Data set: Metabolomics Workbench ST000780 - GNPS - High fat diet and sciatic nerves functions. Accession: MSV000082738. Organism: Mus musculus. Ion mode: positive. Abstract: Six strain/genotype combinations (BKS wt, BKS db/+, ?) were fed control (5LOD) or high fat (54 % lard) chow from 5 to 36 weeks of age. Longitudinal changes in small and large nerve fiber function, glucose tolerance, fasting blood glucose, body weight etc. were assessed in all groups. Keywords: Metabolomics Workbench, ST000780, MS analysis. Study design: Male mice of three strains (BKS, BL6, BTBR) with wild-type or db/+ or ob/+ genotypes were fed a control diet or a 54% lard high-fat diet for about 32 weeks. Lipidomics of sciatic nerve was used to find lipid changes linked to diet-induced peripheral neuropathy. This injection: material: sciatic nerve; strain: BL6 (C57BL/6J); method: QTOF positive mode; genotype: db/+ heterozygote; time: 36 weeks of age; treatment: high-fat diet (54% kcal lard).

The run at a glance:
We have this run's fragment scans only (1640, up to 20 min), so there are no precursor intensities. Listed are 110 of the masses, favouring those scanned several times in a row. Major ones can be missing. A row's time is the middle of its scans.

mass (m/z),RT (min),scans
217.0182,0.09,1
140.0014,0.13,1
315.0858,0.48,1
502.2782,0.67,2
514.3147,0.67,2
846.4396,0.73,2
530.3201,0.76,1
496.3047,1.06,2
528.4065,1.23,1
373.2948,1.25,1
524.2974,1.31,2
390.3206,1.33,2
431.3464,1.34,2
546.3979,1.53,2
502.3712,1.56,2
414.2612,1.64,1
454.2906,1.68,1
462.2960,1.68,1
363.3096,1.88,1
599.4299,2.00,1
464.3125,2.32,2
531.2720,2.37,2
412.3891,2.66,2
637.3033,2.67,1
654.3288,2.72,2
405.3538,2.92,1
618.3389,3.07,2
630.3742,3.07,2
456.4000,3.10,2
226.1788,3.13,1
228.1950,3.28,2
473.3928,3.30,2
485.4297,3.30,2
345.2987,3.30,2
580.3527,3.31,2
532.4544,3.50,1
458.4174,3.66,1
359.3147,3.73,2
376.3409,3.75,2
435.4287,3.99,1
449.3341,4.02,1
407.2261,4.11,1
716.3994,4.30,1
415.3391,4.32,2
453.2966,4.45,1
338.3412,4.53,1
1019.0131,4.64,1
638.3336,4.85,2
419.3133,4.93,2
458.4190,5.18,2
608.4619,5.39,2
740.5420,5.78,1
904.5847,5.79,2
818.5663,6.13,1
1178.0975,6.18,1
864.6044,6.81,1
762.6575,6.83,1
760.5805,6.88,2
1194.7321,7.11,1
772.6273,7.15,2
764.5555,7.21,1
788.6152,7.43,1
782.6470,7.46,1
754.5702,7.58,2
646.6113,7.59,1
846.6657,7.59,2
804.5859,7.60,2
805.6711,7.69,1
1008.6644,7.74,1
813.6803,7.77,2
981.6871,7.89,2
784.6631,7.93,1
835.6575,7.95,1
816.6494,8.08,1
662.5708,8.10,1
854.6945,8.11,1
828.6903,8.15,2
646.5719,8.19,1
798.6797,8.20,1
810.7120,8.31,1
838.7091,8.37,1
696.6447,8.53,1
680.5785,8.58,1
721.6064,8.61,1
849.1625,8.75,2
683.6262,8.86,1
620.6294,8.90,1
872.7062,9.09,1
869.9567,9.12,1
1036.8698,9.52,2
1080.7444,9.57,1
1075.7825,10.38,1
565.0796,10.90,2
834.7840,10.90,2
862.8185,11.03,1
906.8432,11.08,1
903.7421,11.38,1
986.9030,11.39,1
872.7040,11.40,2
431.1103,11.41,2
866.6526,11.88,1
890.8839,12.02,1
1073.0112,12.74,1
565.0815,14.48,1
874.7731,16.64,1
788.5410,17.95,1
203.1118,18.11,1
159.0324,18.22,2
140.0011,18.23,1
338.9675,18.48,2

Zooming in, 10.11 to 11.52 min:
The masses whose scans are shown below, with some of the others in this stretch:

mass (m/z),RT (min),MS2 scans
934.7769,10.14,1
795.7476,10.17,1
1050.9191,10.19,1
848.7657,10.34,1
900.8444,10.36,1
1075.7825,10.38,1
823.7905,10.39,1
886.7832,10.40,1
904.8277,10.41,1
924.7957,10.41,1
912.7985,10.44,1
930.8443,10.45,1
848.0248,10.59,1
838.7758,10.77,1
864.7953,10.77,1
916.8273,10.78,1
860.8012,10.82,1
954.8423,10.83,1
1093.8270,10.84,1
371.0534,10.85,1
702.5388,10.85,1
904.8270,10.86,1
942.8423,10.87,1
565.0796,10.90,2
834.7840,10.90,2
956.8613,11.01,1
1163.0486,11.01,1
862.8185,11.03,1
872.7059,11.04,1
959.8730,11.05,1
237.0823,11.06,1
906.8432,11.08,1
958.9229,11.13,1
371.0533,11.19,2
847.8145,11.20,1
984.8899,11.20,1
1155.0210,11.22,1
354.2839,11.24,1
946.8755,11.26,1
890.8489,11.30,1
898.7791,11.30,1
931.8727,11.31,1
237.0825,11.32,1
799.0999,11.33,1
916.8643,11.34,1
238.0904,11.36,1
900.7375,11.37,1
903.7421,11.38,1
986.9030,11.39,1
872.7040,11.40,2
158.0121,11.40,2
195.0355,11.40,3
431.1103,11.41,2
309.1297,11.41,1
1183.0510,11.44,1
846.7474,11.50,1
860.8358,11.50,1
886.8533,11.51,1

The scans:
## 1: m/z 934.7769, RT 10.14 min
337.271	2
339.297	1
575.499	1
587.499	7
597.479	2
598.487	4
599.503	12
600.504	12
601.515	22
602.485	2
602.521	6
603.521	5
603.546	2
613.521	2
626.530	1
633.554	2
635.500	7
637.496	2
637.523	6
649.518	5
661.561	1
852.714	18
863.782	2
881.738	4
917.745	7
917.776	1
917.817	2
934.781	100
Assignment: Best ion formula, uncertain: C60H104NO6+. Class: Glycerolipids.

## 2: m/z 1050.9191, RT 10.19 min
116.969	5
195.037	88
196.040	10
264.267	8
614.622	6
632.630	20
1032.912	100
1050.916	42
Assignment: Likely formula C64H123NO9 ([M+H]+, ion C64H124NO9+).
Structure candidates for C64H123NO9 [M+H]+, most likely first:
CCCCCCCCCCCCCC=CC(O)C(COC1OC(CO)C(O)C(O)C1OC(=O)CCCCCCCCCCCCCCC)NC(=O)CCCCCCCCCCCCCCCCCCCCCCC (in silico) 0.17
CCCCCCCCCCCCCC=CC(O)C(COC1OC(COC(=O)CCCCCCCCCCCCCCC)C(O)C(O)C1O)NC(=O)CCCCCCCCCCCCCCCCCCCCCCC (in silico) 0.06
not listed 0.77

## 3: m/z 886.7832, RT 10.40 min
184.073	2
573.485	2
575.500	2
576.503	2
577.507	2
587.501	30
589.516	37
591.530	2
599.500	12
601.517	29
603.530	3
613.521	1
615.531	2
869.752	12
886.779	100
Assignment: Formula only (level 4): ion C56H104NO6+; adduct uncertain.

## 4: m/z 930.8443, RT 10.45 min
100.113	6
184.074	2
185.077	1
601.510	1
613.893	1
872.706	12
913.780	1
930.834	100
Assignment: Best ion formula, uncertain: C59H112NO6+.

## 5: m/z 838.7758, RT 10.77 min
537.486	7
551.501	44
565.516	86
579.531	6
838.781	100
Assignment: Likely formula C52H100O6 ([M+NH4]+, ion C52H104NO6+).

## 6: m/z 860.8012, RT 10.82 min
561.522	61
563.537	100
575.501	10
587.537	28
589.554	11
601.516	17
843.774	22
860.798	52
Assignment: Level 4: C55H106NO5+.

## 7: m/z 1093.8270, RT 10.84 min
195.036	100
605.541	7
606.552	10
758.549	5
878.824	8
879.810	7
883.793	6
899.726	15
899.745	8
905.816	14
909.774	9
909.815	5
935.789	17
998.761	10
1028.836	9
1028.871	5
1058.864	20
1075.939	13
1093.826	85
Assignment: Tentatively the lipid PC 58:11 (C66H110NO8P, [M+NH4]+).

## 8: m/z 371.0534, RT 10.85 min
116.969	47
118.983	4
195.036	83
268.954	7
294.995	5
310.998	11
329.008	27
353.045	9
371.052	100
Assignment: Reads as metal adduct ion.

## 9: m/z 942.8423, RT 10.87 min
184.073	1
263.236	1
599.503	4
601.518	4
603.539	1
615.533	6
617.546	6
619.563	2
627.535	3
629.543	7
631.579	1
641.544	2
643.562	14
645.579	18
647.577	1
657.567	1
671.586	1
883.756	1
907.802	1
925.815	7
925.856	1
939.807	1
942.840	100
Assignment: Formula only (level 4): ion C60H112NO6+; adduct uncertain.

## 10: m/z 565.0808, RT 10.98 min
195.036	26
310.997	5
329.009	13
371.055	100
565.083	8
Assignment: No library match. Tentative formulas, best first: C27H22N2O8PS+ 0.13.

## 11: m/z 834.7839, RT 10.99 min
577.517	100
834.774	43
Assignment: Best ion formula, uncertain: C53H104NO5+.

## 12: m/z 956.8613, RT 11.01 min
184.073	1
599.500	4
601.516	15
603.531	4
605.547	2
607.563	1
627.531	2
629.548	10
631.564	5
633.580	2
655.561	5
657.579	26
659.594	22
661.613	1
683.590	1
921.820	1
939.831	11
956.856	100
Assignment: The ion is best explained as C61H114NO6+.

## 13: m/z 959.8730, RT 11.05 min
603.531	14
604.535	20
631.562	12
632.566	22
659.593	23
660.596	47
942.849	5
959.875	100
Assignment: Composition C60H115N2O6+; not identified further. Another ion of the same compound would help confirm this.

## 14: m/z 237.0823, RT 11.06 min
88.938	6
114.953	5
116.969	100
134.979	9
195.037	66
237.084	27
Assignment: Reads as inorganic or metal-containing ion.

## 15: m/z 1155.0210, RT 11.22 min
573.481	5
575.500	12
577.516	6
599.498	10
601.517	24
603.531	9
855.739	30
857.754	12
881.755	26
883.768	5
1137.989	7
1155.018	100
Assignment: Composition C73H136NO8+; not identified further.

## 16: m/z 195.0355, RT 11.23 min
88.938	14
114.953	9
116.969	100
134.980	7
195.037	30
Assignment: Reads as inorganic or metal-containing ion.

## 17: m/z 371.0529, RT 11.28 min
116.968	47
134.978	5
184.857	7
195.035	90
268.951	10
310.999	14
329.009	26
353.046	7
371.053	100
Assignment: Reads as metal adduct ion.

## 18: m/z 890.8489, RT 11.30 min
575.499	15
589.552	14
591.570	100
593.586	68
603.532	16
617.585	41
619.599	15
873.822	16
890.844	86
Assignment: Level 3: C57H108O5 | [M+NH4]+ | TG O-54:2 or isomer. Sum composition; the individual chains are not resolved.

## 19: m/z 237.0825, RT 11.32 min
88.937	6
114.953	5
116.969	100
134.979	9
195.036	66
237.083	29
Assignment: Reads as inorganic or metal-containing ion.

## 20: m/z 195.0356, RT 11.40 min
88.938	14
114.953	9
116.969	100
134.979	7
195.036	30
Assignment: Reads as inorganic or metal-containing ion.

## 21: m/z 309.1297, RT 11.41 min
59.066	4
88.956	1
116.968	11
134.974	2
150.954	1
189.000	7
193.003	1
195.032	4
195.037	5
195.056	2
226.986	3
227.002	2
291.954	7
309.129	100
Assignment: Composition C14H22NaO6+; not identified further. Another ion of the same compound would help confirm this.

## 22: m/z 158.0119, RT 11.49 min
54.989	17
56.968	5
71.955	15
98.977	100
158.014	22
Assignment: Reads as inorganic or metal-containing ion.

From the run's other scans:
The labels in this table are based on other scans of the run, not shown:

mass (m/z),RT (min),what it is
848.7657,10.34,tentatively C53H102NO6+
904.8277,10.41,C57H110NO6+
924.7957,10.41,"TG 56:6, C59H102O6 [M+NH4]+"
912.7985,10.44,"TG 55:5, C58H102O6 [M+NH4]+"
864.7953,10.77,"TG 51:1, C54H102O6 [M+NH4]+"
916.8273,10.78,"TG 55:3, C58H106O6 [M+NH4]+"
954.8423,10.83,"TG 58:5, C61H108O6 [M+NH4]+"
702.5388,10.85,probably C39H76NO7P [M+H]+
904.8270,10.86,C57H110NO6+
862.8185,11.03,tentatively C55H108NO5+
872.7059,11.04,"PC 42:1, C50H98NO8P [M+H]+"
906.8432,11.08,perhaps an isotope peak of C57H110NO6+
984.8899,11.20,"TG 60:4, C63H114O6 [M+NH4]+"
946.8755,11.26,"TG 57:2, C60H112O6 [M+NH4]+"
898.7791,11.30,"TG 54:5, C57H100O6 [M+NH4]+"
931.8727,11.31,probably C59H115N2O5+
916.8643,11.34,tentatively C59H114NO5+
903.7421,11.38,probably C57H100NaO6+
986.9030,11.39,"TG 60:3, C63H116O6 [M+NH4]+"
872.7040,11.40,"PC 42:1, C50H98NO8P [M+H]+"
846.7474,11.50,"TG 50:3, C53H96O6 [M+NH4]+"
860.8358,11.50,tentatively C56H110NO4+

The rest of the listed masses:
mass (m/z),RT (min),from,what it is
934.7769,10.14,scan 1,tentatively C60H104NO6+
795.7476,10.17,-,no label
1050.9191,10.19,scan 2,probably C64H123NO9 [M+H]+
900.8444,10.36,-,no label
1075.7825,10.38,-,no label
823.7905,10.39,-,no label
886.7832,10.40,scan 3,C56H104NO6+
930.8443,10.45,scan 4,tentatively C59H112NO6+
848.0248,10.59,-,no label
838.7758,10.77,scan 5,probably C52H100O6 [M+NH4]+
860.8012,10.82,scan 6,C55H106NO5+
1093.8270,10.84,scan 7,"tentatively PC 58:11, C66H110NO8P [M+NH4]+"
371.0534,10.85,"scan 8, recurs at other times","probably a metal adduct ion (perhaps background, or a peak's tail)"
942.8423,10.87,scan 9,C60H112NO6+
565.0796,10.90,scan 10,no label
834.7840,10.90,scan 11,tentatively C53H104NO5+
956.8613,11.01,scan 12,C61H114NO6+
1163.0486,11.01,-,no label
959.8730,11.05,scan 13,probably C60H115N2O6+
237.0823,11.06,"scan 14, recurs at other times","probably an inorganic or metal-containing ion (perhaps background, or a peak's tail)"
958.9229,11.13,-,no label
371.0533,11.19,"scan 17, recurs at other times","probably a metal adduct ion (perhaps background, or a peak's tail)"
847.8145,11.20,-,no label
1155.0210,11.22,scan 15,C73H136NO8+
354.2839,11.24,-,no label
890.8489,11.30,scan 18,"tentatively TG O-54:2 or an isomer, C57H108O5 [M+NH4]+"
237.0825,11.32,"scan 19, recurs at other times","probably an inorganic or metal-containing ion (perhaps background, or a peak's tail)"
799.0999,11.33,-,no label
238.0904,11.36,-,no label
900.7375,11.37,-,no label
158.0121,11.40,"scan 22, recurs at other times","probably an inorganic or metal-containing ion (perhaps background, or a peak's tail)"
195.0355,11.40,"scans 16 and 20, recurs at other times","probably an inorganic or metal-containing ion (perhaps background, or a peak's tail)"
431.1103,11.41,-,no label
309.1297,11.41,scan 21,probably C14H22NaO6+
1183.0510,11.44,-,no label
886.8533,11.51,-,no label